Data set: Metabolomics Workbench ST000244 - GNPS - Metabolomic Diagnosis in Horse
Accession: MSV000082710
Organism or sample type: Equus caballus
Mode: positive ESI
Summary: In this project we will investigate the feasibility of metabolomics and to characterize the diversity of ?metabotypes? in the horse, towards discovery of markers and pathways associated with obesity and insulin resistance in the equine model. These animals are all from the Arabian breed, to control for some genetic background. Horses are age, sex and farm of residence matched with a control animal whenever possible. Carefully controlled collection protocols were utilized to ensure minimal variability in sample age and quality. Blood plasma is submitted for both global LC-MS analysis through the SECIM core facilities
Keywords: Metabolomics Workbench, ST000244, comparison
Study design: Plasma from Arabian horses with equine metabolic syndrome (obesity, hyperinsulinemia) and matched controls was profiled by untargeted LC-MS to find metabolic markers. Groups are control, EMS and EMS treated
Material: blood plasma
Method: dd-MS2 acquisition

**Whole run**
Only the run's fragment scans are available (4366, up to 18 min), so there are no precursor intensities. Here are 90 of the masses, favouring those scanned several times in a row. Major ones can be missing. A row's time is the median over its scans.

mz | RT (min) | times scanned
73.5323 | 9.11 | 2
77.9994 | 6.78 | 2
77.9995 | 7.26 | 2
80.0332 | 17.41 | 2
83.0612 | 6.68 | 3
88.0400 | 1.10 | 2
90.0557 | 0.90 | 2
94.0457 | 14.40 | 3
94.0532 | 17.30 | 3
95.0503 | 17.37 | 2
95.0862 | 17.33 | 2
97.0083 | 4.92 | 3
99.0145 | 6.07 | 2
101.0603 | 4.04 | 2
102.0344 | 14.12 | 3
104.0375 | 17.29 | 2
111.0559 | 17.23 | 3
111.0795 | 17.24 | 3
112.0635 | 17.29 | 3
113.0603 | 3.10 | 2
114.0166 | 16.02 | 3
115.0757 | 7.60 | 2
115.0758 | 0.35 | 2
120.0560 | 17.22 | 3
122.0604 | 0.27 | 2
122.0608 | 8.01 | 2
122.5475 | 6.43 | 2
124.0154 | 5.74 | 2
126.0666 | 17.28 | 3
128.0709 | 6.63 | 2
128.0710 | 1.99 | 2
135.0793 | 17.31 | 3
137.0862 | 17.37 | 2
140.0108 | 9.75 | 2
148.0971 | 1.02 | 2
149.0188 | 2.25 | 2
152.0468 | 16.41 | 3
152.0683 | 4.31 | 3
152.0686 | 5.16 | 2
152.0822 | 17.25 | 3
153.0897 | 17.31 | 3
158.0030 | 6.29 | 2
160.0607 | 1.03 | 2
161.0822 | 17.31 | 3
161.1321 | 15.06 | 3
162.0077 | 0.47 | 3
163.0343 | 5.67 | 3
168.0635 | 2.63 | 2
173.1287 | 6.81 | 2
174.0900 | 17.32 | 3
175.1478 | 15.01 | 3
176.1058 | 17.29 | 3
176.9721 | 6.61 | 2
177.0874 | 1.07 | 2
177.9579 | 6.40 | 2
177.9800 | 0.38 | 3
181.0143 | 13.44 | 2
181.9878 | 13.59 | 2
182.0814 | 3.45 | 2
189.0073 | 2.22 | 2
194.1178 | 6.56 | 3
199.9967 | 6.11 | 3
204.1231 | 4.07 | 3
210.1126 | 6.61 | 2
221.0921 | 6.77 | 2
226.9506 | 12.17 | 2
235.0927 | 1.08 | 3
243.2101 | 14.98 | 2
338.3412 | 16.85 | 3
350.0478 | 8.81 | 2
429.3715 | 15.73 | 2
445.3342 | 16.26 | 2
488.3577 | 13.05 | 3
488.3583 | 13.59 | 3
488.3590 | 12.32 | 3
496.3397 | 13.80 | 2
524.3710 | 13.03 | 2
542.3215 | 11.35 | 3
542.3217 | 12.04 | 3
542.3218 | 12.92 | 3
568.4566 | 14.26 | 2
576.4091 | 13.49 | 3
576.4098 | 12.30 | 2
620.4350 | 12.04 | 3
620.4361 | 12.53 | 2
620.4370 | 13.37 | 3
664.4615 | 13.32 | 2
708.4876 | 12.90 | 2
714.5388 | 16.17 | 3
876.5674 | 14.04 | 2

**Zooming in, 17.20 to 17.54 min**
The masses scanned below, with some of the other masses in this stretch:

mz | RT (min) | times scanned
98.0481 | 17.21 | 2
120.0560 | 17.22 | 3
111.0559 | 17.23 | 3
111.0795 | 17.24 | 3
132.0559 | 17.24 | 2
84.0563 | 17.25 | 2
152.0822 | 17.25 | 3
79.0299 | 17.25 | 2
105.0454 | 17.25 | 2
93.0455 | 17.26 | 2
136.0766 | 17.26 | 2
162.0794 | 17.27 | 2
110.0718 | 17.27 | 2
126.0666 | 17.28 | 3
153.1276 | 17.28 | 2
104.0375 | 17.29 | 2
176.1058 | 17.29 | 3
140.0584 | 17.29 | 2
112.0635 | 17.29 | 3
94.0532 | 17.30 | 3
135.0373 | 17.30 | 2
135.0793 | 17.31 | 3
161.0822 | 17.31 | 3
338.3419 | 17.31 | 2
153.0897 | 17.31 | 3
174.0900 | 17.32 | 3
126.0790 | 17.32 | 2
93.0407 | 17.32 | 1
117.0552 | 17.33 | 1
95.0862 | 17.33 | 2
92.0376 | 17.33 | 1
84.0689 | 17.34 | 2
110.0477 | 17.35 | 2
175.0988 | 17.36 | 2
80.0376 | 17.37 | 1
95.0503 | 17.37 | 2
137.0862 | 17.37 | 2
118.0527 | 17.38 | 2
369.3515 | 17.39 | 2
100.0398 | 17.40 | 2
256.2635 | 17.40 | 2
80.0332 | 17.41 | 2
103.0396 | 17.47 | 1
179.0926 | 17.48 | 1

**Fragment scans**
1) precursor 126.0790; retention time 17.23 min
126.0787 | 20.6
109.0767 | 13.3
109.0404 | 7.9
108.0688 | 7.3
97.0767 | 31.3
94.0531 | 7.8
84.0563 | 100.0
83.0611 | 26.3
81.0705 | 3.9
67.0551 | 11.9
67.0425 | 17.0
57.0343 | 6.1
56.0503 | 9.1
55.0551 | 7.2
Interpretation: Small ions: 109.0767 C6H9N2+, 97.0767 C5H9N2+, 83.0611 C4H7N2+, 67.0551 C5H7+, 57.0343 C3H5O+, 56.0503 C3H6N+, 55.0551 C4H7+. Formula: undetermined. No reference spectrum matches.

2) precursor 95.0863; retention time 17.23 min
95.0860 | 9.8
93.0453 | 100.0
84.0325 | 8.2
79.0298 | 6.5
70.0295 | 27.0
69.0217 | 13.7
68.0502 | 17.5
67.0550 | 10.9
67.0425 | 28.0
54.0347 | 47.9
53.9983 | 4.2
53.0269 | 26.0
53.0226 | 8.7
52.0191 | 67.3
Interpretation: Losses from the precursor: C2H4 to 67.0550. Small ions: 67.0550 C5H7+. Formula: undetermined. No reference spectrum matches.

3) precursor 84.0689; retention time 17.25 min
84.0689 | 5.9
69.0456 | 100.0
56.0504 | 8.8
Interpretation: Small ions: 69.0456 C3H5N2+, 56.0504 C3H6N+. Formula: undetermined. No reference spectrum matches.

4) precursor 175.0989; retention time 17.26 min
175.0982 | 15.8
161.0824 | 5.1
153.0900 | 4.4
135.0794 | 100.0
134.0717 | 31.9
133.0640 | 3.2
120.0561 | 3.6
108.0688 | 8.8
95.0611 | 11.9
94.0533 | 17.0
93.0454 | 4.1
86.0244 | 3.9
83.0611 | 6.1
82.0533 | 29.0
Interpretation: Tentative composition C9H11N4+. Estimated probability 0.83.
Annotated peaks:
- 83.0611: C4H7N2+ (C5H4N2 lost)
- 93.0454: C5H5N2+ (C4H6N2 lost)
- 94.0533: C5H6N2+•
- 95.0611: C5H7N2+ (C4H4N2 lost)
- 134.0717: C7H8N3+ (C2H3N lost)
- 135.0794: C7H9N3+•
- 161.0824: C8H9N4+ (CH2 lost)
- 175.0982: C9H11N4+ precursor

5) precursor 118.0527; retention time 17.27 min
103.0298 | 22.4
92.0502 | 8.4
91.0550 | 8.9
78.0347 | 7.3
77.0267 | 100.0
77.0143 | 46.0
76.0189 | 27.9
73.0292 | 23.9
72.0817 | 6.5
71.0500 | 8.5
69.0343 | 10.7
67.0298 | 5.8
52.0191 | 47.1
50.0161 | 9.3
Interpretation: Small ions: 78.0347 C5H4N+, 71.0500 C4H7O+, 69.0343 C4H5O+, 67.0298 C3H3N2+, 52.0191 C3H2N+. Formula: undetermined. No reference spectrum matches.

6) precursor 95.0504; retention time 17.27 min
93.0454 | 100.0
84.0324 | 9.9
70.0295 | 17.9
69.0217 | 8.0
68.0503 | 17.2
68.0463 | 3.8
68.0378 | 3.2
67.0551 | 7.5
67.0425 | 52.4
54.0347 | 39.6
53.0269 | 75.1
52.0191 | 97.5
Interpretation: Small ions: 67.0551 C5H7+, 54.0347 C3H4N+, 52.0191 C3H2N+. Formula: undetermined. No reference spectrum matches.

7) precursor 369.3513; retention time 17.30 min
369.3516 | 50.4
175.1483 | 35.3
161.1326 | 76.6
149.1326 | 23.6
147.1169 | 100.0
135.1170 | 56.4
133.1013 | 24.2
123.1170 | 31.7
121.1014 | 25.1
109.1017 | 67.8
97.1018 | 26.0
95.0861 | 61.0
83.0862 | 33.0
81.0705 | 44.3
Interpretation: Ion formula C27H45+; adduct and structure open. Estimated probability 1.00. Class: Steroids and steroid derivatives.
Annotated peaks:
- 81.0705: C6H9+
- 83.0862: C6H11+
- 95.0861: C7H11+
- 97.1018: C7H13+
- 109.1017: C8H13+
- 121.1014: C9H13+
- 123.1170: C9H15+
- 133.1013: C10H13+
- 135.1170: C10H15+
- 147.1169: C11H15+
- 149.1326: C11H17+
- 161.1326: C12H17+
- 175.1483: C13H19+ (C14H26 lost)
- 369.3516: C27H45+ precursor

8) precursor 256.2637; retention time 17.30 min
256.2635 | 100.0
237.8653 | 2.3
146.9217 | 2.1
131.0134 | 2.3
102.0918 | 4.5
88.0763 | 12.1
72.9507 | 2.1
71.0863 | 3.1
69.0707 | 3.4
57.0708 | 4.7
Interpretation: Tentatively 4-Dodecylmorpholine, CCCCCCCCCCCCN1CCOCC1 or a related isomer (C16H33NO, [M+H]+). Estimated probability 0.54. Class: Organonitrogen compounds.
Annotated peaks:
- 57.0708: C4H9+ (C12H25NO lost)
- 69.0707: C5H9+ (C11H25NO lost)
- 71.0863: C5H11+ (C11H23NO lost)
- 88.0763: C4H10NO+ (C12H24 lost)
- 102.0918: C5H12NO+ (C11H22 lost)
- 256.2635: C16H34NO+ precursor

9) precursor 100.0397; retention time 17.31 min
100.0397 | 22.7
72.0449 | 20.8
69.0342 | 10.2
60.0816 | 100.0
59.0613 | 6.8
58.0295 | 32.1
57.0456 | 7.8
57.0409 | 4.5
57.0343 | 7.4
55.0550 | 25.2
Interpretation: Losses from the precursor: CO to 72.0449, C2H2O to 58.0295. Small ions: 72.0449 C3H6NO+, 69.0342 C4H5O+, 58.0295 C2H4NO+, 57.0343 C3H5O+. Formula: undetermined. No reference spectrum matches.

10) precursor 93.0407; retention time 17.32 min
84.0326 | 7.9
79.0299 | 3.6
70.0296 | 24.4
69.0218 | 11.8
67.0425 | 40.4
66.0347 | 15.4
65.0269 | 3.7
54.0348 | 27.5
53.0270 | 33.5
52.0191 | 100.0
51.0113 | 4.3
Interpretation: Formula: undetermined. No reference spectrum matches.

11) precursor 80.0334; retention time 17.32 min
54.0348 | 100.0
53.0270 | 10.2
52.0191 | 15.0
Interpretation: Formula: undetermined. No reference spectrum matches.

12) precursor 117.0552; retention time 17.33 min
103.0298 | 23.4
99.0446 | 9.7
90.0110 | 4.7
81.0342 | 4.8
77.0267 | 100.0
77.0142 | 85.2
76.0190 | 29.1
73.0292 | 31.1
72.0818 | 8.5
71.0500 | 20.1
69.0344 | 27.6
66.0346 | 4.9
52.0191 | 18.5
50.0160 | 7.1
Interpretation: Tentative composition C5H9O3+. Some main peaks are unassigned, so the spectrum may be mixed.

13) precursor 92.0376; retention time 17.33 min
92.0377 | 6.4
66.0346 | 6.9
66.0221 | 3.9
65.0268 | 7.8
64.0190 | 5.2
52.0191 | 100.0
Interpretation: Small ions: 64.0190 C4H2N+, 52.0191 C3H2N+. Formula: undetermined. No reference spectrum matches.

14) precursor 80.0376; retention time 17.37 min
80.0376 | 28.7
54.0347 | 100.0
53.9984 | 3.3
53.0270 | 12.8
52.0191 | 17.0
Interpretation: Losses from the precursor: HCN to 53.0270. Small ions: 52.0191 C3H2N+. Formula: undetermined. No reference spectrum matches.

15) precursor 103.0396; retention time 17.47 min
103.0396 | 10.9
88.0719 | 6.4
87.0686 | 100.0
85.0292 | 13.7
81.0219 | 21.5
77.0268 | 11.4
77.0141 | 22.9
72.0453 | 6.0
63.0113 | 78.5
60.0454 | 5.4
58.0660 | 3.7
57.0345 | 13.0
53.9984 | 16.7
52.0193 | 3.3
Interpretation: Tentative composition C4H7O3+. Some main peaks are unassigned, so the spectrum may be mixed.

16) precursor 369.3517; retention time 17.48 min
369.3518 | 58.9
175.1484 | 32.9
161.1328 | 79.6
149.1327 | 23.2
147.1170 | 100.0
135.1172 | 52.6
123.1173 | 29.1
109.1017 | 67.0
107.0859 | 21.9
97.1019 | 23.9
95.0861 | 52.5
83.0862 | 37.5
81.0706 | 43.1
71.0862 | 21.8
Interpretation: Ion formula C27H45+; adduct and structure open. Estimated probability 1.00. Class: Steroids and steroid derivatives.
Annotated peaks:
- 71.0862: C5H11+
- 81.0706: C6H9+
- 83.0862: C6H11+
- 95.0861: C7H11+
- 97.1019: C7H13+
- 107.0859: C8H11+
- 109.1017: C8H13+
- 123.1173: C9H15+
- 135.1172: C10H15+
- 147.1170: C11H15+
- 149.1327: C11H17+
- 161.1328: C12H17+
- 175.1484: C13H19+ (C14H26 lost)
- 369.3518: C27H45+ precursor

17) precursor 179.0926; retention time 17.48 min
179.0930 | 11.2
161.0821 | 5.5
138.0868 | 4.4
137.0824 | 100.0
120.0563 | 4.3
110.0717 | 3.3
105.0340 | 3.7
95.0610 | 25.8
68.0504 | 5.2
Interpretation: Ion formula C8H11N4O+; adduct and structure open. Estimated probability 1.00.
Annotated peaks:
- 68.0504: C4H6N+ (C4H5N3O lost)
- 95.0610: C5H7N2+ (C3H4N2O lost)
- 120.0563: C6H6N3+ (C2H5NO lost)
- 137.0824: C6H9N4+ (C2H2O lost)
- 161.0821: C8H9N4+ (H2O lost)
- 179.0930: C8H11N4O+ precursor

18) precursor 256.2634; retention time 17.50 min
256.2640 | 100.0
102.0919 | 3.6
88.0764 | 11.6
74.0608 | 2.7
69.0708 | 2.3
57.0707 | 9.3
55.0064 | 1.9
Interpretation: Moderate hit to Palmitamide, CCCCCCCCCCCCCCCC(N)=O; C16H33NO as [M+H]+. The formula is firmer than the structure. Branching and double-bond position are not determined by this spectrum. Class: Lipids and lipid-like molecules / Fatty Acyls.
Annotated peaks:
- 57.0707: C4H9+ (C12H25NO lost)
- 69.0708: C5H9+ (C11H25NO lost)
- 74.0608: C3H8NO+ (C13H26 lost)
- 88.0764: C4H10NO+ (C12H24 lost)
- 102.0919: C5H12NO+ (C11H22 lost)
- 256.2640: C16H34NO+ precursor

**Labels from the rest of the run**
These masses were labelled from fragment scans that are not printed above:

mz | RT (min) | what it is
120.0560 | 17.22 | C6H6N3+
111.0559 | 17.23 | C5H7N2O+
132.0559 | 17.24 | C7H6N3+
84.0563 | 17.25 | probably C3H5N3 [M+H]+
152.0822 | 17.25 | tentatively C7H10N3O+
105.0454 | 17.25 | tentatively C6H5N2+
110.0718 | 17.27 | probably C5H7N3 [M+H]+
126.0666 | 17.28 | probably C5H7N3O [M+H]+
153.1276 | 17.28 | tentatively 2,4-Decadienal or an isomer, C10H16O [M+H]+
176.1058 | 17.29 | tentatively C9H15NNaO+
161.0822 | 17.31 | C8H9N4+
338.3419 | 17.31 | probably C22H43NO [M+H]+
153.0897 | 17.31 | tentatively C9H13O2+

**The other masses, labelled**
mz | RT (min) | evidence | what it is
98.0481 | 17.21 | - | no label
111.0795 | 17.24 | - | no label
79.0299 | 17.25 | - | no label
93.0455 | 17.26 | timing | probably [M+H-NH3]+ of the molecule that gives 110.0718 (C5H7N3)
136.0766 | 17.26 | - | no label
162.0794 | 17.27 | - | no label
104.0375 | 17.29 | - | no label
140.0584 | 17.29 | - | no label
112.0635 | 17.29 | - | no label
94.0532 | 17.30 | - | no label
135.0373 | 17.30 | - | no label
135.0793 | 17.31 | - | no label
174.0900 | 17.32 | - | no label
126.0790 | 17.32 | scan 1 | no label
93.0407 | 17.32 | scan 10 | no label
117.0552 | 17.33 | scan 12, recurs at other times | tentatively C5H9O3+ (the spectrum may be mixed) (perhaps background, or a peak's tail)
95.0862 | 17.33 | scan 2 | no label
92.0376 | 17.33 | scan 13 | no label
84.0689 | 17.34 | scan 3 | no label
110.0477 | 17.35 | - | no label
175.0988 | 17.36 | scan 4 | tentatively C9H11N4+
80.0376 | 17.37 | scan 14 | no label
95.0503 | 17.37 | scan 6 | no label
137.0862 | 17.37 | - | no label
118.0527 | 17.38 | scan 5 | no label
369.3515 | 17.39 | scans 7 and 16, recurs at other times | C27H45+ (perhaps background, or a peak's tail)
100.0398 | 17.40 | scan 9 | no label
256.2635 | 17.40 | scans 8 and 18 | tentatively 4-Dodecylmorpholine or an isomer, C16H33NO [M+H]+, usually a lab contaminant
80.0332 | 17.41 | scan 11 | no label
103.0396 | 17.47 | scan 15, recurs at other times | tentatively C4H7O3+ (the spectrum may be mixed) (perhaps background, or a peak's tail)
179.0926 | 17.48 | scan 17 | C8H11N4O+

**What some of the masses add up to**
- At 17.27 min, 2 masses probably come from one molecule, C5H7N3: 110.0718 [M+H]+ and 93.0455 [M+H-NH3]+.